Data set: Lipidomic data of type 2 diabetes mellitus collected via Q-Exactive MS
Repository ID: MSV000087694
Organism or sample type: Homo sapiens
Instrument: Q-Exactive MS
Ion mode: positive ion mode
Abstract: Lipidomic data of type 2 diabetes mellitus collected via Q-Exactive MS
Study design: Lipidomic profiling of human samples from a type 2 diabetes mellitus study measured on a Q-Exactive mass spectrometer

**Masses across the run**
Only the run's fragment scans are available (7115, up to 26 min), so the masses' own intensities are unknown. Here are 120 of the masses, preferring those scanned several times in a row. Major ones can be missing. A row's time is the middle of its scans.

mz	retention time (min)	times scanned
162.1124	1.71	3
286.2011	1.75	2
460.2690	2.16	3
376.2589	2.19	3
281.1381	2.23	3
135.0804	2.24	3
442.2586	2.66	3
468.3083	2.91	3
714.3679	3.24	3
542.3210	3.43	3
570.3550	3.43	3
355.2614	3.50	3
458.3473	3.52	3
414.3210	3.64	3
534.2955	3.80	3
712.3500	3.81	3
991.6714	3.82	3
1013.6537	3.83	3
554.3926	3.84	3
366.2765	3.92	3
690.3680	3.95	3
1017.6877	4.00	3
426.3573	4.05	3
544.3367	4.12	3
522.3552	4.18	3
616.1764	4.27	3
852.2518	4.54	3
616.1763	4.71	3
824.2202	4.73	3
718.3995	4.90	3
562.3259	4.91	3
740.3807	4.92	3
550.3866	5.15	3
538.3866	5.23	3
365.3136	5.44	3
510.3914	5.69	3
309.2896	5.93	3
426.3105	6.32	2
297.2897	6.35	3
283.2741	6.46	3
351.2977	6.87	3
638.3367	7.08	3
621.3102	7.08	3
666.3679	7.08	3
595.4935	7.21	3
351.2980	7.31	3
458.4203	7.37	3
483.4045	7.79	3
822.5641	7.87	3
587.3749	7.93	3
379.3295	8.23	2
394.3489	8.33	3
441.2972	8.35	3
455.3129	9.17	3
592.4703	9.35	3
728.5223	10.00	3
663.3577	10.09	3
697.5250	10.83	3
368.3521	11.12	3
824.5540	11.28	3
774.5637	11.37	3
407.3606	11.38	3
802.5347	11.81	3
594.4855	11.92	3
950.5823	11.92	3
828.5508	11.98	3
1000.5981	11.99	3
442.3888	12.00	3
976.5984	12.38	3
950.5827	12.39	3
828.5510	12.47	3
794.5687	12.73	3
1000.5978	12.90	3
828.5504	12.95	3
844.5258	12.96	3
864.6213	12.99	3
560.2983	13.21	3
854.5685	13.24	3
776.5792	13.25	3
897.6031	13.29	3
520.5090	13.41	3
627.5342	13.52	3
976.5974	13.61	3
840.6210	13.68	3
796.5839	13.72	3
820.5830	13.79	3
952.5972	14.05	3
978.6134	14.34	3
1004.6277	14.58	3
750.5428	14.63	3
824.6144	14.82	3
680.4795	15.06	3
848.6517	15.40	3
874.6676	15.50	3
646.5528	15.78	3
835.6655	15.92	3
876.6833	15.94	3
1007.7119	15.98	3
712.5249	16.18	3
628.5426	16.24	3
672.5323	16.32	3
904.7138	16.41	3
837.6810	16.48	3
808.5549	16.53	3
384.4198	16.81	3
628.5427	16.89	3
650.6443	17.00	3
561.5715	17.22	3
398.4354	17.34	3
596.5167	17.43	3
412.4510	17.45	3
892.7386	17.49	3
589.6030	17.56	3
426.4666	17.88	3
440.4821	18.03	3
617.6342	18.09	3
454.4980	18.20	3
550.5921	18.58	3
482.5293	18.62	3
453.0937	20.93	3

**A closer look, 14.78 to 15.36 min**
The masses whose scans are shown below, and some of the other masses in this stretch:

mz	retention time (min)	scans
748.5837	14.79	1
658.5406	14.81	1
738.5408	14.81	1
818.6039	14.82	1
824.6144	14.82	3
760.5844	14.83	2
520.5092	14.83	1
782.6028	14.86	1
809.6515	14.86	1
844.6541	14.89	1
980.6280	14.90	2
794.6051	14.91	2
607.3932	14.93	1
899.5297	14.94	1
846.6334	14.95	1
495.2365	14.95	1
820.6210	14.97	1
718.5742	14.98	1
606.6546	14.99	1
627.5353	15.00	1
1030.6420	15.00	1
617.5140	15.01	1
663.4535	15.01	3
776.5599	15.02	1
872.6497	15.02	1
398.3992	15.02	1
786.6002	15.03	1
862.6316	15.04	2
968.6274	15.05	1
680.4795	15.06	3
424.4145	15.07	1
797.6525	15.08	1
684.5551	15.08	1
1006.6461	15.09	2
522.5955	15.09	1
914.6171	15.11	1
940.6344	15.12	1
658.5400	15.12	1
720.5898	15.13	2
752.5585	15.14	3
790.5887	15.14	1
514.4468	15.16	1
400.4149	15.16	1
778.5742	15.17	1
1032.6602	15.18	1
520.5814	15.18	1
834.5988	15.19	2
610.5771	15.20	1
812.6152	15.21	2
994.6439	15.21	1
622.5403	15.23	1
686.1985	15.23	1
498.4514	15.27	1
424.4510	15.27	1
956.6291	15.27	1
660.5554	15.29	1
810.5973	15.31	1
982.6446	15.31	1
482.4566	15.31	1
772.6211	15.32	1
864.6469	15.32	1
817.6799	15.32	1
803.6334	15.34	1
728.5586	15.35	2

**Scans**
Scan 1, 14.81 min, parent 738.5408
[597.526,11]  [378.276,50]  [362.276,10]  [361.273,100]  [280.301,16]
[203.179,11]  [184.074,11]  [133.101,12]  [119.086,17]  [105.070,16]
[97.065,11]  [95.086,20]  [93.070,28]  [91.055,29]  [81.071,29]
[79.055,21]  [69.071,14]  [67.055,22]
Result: The ion is C42H77NO7P+. (p = 1.00). Likely class: Glycerophospholipids.
Peak formulas, by exact mass:
  597.526: C40H69O3+
  378.276: C19H41NO4P+
  361.273: C23H37O3+
  280.301: C19H38N+
  203.179: C15H23+
  184.074: C5H15NO4P+
  133.101: C10H13+
  119.086: C9H11+
  105.070: C8H9+
  97.065: C6H9O+
  95.086: C7H11+
  93.070: C7H9+
  91.055: C7H7+
  81.071: C6H9+
  79.055: C6H7+
  69.071: C5H9+
  67.055: C5H7+

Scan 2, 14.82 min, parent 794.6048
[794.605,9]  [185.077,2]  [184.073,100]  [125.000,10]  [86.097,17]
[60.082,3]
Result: Lipid: PC O-38:5 (C46H84NO7P, [M+H]+).
Peak formulas, by exact mass:
  794.605: precursor
  184.073: C5H15NO4P+
  125.000: C2H6O4P+
  86.097: C5H12N+

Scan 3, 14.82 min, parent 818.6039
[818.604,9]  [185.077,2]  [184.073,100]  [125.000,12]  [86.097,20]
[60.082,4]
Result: Lipid: PC O-40:7 (C48H84NO7P, [M+H]+).
Peak formulas, by exact mass:
  818.604: precursor
  184.073: C5H15NO4P+
  125.000: C2H6O4P+
  86.097: C5H12N+
  60.082: C3H10N+

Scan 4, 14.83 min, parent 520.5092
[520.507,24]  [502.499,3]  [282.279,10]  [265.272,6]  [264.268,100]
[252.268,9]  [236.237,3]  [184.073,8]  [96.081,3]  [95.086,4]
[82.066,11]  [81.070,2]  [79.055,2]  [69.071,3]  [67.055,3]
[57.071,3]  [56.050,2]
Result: Lipid: Cer 18:1;O2/16:0 (C34H67NO3, [M+H-H2O]+).
Peak formulas, by exact mass:
  520.507: precursor
  82.066: C5H8N+

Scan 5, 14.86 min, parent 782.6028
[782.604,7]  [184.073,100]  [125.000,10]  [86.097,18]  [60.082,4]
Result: Ion formula probably C45H85NO7P+. (p = 0.85).
Peak formulas, by exact mass:
  782.604: precursor
  184.073: C5H15NO4P+
  125.000: C2H6O4P+
  86.097: C5H12N+

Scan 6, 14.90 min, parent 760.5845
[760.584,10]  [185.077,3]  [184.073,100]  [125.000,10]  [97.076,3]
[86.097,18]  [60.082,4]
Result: Lipid: PC 34:1 (C42H82NO8P, [M+H]+).
Peak formulas, by exact mass:
  760.584: precursor
  184.073: C5H15NO4P+
  125.000: C2H6O4P+
  86.097: C5H12N+

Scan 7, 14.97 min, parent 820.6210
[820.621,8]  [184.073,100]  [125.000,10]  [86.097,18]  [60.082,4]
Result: Lipid: PC O-40:6 (C48H86NO7P, [M+H]+). Only the total of carbons and double bonds is known.
Peak formulas, by exact mass:
  820.621: precursor
  184.073: C5H15NO4P+
  125.000: C2H6O4P+
  86.097: C5H12N+

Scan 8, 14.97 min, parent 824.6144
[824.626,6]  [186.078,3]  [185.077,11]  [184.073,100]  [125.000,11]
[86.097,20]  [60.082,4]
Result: The ion is C47H87NO8P+. (p = 0.99). Likely class: Glycerophospholipids.
Peak formulas, by exact mass:
  824.626: precursor
  184.073: C5H15NO4P+
  125.000: C2H6O4P+
  86.097: C5H12N+

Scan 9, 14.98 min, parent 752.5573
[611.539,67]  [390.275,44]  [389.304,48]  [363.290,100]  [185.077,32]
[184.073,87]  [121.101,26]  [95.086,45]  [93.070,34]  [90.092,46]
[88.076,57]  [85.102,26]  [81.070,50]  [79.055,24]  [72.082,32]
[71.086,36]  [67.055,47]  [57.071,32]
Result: The ion is C43H79NO7P+. (p = 0.96). Likely class: Glycerophospholipids.
Peak formulas, by exact mass:
  611.539: C41H71O3+
  363.290: C23H39O3+
  184.073: C5H15NO4P+
  121.101: C9H13+
  95.086: C7H11+
  93.070: C7H9+
  90.092: C4H12NO+
  88.076: C4H10NO+
  85.102: C6H13+
  81.070: C6H9+
  79.055: C6H7+
  72.082: C4H10N+
  71.086: C5H11+
  67.055: C5H7+
  57.071: C4H9+

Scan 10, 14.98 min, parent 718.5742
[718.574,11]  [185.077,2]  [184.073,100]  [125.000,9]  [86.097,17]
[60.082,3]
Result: Level 3: PC O-32:1 | C40H80NO7P | [M+H]+.
Peak formulas, by exact mass:
  718.574: precursor
  184.073: C5H15NO4P+
  125.000: C2H6O4P+
  86.097: C5H12N+

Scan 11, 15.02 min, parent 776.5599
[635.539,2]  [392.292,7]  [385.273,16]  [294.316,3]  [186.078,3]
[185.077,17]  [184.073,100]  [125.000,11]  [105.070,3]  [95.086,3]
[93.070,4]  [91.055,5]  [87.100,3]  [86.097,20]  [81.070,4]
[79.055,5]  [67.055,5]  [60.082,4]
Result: The ion is C45H79NO7P+. (p = 0.98). Likely class: Glycerophospholipids.
Peak formulas, by exact mass:
  392.292: C20H43NO4P+
  385.273: C18H42O6P+
  184.073: C5H15NO4P+
  125.000: C2H6O4P+
  93.070: C7H9+
  91.055: C7H7+
  86.097: C5H12N+
  81.070: C6H9+
  79.055: C6H7+
  67.055: C5H7+

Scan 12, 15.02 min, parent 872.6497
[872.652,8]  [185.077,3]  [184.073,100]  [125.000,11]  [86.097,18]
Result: Level 3: PC O-44:8 | C52H90NO7P | [M+H]+. Only the total of carbons and double bonds is known.
Peak formulas, by exact mass:
  872.652: precursor
  184.073: C5H15NO4P+
  125.000: C2H6O4P+
  86.097: C5H12N+

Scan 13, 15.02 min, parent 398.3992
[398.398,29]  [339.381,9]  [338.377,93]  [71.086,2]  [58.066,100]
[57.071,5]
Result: The ion is C25H52NO2+. (p = 1.00).
Peak formulas, by exact mass:
  398.398: precursor
  58.066: C3H8N+
  57.071: C4H9+

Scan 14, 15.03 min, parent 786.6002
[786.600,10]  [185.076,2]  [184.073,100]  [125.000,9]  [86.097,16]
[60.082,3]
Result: Lipid: PC 36:2 (C44H84NO8P, [M+H]+). Only the total of carbons and double bonds is known.
Peak formulas, by exact mass:
  786.600: precursor
  184.073: C5H15NO4P+
  125.000: C2H6O4P+
  86.097: C5H12N+

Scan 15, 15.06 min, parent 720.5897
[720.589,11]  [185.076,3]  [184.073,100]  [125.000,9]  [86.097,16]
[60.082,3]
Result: [M+H]+ of PC O-32:0, C40H82NO7P (rule-based lipid annotation). Only the total of carbons and double bonds is known.
Peak formulas, by exact mass:
  720.589: precursor
  184.073: C5H15NO4P+
  125.000: C2H6O4P+
  86.097: C5H12N+

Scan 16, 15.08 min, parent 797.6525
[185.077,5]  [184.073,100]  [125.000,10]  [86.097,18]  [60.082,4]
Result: The ion is C46H90N2O6P+. (p = 0.98). Likely class: Sphingolipids.
Peak formulas, by exact mass:
  184.073: C5H15NO4P+
  125.000: C2H6O4P+
  86.097: C5H12N+

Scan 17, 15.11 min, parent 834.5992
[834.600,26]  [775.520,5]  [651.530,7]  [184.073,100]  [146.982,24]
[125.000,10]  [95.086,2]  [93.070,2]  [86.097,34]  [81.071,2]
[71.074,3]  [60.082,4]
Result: [M+H]+ of PC 40:6, C48H84NO8P. (p = 0.98).
Peak formulas, by exact mass:
  834.600: precursor
  184.073: C5H15NO4P+
  125.000: C2H6O4P+
  86.097: C5H12N+
  60.082: C3H10N+

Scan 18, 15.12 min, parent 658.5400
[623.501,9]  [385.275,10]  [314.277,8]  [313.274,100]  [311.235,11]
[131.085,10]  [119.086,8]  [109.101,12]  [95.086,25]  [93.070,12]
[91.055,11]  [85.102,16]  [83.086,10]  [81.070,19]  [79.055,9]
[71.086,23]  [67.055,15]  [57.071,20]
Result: Likely formula C41H68O5 ([M+NH4]+, ion C41H72NO5+). (p = 0.99). Likely class: Glycerolipids.
Peak formulas, by exact mass:
  385.275: C25H37O3+
  313.274: C19H37O3+
  131.085: C10H11+
  119.086: C9H11+
  109.101: C8H13+
  95.086: C7H11+
  93.070: C7H9+
  91.055: C7H7+
  85.102: C6H13+
  83.086: C6H11+
  81.070: C6H9+
  79.055: C6H7+
  71.086: C5H11+
  67.055: C5H7+
  57.071: C4H9+

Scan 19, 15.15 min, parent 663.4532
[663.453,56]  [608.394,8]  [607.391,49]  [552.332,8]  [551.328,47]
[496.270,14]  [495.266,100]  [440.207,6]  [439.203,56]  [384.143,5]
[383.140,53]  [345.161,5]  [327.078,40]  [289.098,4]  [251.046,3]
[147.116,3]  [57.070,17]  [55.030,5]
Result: Level 2: Tris(2,4-di-tert-butylphenyl)phosphate | C42H63O4P | [M+H]+ | CC(C)(C)c1ccc(OP(=O)(Oc2ccc(C(C)(C)C)cc2C(C)(C)C)Oc2ccc(C(C)(C)C)cc2C(C)(C)C)c(C(C)(C)C)c1 Stereochemistry is not determined. Compound class: Organic acids and derivatives / Organic phosphoric acids and derivatives.
Peak formulas, by exact mass:
  663.453: precursor
  607.391: C38H56O4P+ (C4H8 lost)
  551.328: C34H48O4P+
  495.266: C30H40O4P+
  439.203: C26H32O4P+
  383.140: C22H24O4P+

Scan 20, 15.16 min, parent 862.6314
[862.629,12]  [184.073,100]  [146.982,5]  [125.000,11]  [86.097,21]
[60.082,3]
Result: Likely formula C50H88NO8P ([M+H]+, ion C50H89NO8P+). (p = 0.93). Likely class: Glycerophospholipids.
Peak formulas, by exact mass:
  862.629: precursor
  184.073: C5H15NO4P+
  125.000: C2H6O4P+
  86.097: C5H12N+

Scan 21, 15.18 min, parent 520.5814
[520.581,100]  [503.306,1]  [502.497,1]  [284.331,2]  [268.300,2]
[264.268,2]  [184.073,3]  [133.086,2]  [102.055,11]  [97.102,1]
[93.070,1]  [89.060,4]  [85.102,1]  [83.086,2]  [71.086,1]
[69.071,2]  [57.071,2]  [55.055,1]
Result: Low-mass fragments fit 133.086 C6H13O3+, 102.055 C4H8NO2+, 97.102 C7H13+, 93.070 C7H9+, 89.060 C4H9O2+, 85.102 C6H13+, 83.086 C6H11+, 71.086 C5H11+, 69.071 C5H9+, 57.071 C4H9+. Possible markers: 133.086 (polyethylene glycol unit), 89.060 (polyethylene glycol unit). No confident formula. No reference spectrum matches.

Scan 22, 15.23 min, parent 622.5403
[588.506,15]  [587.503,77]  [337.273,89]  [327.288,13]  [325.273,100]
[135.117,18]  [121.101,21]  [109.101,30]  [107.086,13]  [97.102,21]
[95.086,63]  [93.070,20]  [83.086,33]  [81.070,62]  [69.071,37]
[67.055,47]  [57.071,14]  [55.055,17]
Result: DG 17:1_18:2, C38H68O5, [M+NH4]+; diacylglycerol by its class-specific fragments. Chain lengths come from the fragments; sn-positions and double-bond positions are open.
Peak formulas, by exact mass:
  135.117: C10H15+
  121.101: C9H13+
  109.101: C8H13+
  107.086: C8H11+
  97.102: C7H13+
  95.086: C7H11+
  93.070: C7H9+
  83.086: C6H11+
  81.070: C6H9+
  69.071: C5H9+
  67.055: C5H7+
  57.071: C4H9+
  55.055: C4H7+

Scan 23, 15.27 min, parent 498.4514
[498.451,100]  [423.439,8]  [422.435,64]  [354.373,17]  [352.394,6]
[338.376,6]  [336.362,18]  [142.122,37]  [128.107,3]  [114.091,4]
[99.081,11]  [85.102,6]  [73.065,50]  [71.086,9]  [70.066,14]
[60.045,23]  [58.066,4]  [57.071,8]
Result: The ion is C30H60NO4+. (p = 0.92).
Peak formulas, by exact mass:
  498.451: precursor
  422.435: C28H56NO+ (C2H4O3 lost)
  352.394: C24H50N+
  142.122: C8H16NO+
  128.107: C7H14NO+
  114.091: C6H12NO+
  99.081: C6H11O+
  85.102: C6H13+
  73.065: C4H9O+
  71.086: C5H11+
  70.066: C4H8N+
  60.045: C2H6NO+
  58.066: C3H8N+
  57.071: C4H9+

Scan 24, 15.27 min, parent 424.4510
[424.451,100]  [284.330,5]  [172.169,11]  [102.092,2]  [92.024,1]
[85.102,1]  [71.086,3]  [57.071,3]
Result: Likely formula C28H57NO ([M+H]+, ion C28H58NO+). (p = 0.97). Likely class: Fatty Acyls.
Structure candidates for C28H57NO [M+H]+, most likely first:
  CCCCCCCCCCCCCCCCCCN(C)C(=O)CCCCCCCC (in silico): 15%
  N-octadecyldecanamide, CCCCCCCCCCCCCCCCCCNC(=O)CCCCCCCCC: 3%
  none of these: 82%
Peak formulas, by exact mass:
  424.451: precursor
  172.169: C10H22NO+
  102.092: C5H12NO+
  85.102: C6H13+
  71.086: C5H11+
  57.071: C4H9+

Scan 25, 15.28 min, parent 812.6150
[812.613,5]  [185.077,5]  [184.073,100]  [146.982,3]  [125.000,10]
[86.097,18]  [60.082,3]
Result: [M+H]+ of PC 38:3, C46H86NO8P. (p = 0.98).
Peak formulas, by exact mass:
  812.613: precursor
  184.073: C5H15NO4P+
  125.000: C2H6O4P+
  86.097: C5H12N+

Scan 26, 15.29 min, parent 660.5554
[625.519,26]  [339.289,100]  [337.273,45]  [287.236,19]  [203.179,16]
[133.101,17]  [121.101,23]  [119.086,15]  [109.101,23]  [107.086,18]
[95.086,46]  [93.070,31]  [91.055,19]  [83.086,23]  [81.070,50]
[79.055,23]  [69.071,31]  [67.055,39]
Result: Fragments are those of a diacylglycerol. Mass fits DG 38:5, C41H70O5, as [M+NH4]+.
Peak formulas, by exact mass:
  625.519: C41H69O4+ (H2O + NH3 lost)
  203.179: C15H23+
  133.101: C10H13+
  121.101: C9H13+
  119.086: C9H11+
  109.101: C8H13+
  107.086: C8H11+
  95.086: C7H11+
  93.070: C7H9+
  91.055: C7H7+
  83.086: C6H11+
  81.070: C6H9+
  79.055: C6H7+
  69.071: C5H9+
  67.055: C5H7+

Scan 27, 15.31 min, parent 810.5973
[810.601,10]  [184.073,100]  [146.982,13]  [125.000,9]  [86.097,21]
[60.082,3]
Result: Likely formula C46H84NO8P ([M+H]+, ion C46H85NO8P+). (p = 0.94). Likely class: Glycerophospholipids.
Peak formulas, by exact mass:
  810.601: precursor
  184.073: C5H15NO4P+
  125.000: C2H6O4P+
  86.097: C5H12N+

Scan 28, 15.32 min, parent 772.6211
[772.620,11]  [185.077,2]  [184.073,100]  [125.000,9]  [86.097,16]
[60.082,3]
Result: Lipid: PC O-36:2 (C44H86NO7P, [M+H]+). Sum composition; the individual chains are not resolved.
Peak formulas, by exact mass:
  772.620: precursor
  184.073: C5H15NO4P+
  125.000: C2H6O4P+
  86.097: C5H12N+

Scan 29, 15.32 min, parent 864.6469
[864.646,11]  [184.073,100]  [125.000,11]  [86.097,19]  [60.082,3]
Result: Lipid: PC 42:5 (C50H90NO8P, [M+H]+). Only the total of carbons and double bonds is known.
Peak formulas, by exact mass:
  864.646: precursor
  184.073: C5H15NO4P+
  125.000: C2H6O4P+
  86.097: C5H12N+

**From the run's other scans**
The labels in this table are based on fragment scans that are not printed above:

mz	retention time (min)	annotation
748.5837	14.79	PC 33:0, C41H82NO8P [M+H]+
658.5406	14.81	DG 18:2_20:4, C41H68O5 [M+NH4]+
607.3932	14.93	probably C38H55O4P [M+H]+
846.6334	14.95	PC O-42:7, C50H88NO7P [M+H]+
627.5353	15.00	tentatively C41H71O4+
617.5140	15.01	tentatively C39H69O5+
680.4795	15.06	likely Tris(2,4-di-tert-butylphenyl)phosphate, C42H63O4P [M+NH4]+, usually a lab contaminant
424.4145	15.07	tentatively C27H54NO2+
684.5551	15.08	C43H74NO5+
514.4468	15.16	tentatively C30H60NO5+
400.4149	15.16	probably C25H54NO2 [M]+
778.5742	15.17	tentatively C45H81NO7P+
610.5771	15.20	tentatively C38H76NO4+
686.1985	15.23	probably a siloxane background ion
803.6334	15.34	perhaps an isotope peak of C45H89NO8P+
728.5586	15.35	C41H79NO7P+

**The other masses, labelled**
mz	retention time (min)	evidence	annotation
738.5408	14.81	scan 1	C42H77NO7P+
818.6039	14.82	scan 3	PC O-40:7, C48H84NO7P [M+H]+
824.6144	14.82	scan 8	C47H87NO8P+
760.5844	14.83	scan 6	PC 34:1, C42H82NO8P [M+H]+
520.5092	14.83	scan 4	Cer 18:1;O2/16:0, C34H67NO3 [M+H-H2O]+
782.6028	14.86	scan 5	tentatively C45H85NO7P+
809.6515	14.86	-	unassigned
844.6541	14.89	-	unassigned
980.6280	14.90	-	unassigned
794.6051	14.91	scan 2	PC O-38:5, C46H84NO7P [M+H]+
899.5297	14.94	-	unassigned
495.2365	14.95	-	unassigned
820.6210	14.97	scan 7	PC O-40:6, C48H86NO7P [M+H]+
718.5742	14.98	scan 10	PC O-32:1, C40H80NO7P [M+H]+
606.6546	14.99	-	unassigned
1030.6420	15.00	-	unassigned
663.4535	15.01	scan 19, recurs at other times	putatively Tris(2,4-di-tert-butylphenyl)phosphate, C42H63O4P [M+H]+, usually a lab contaminant (perhaps background, or a peak's tail)
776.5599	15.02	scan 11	C45H79NO7P+
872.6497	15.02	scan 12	PC O-44:8, C52H90NO7P [M+H]+
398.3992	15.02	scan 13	C25H52NO2+
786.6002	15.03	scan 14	PC 36:2, C44H84NO8P [M+H]+
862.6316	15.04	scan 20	probably C50H88NO8P [M+H]+
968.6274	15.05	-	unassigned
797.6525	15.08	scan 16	C46H90N2O6P+
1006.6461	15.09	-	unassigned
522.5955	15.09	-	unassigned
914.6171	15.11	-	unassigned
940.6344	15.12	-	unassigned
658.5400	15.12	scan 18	probably C41H68O5 [M+NH4]+
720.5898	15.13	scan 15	PC O-32:0, C40H82NO7P [M+H]+
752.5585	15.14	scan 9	C43H79NO7P+
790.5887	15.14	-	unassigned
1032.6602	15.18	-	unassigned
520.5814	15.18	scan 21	unassigned
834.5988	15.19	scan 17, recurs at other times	PC 40:6, C48H84NO8P [M+H]+ (perhaps background, or a peak's tail)
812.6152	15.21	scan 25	PC 38:3, C46H86NO8P [M+H]+
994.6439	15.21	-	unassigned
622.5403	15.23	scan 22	DG 17:1_18:2, C38H68O5 [M+NH4]+
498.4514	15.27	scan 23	C30H60NO4+
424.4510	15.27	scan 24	probably C28H57NO [M+H]+
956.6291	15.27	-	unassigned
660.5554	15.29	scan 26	DG 38:5, C41H70O5 [M+NH4]+
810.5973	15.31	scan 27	probably C46H84NO8P [M+H]+
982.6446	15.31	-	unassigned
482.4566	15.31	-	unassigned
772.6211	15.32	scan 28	PC O-36:2, C44H86NO7P [M+H]+
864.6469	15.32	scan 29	PC 42:5, C50H90NO8P [M+H]+
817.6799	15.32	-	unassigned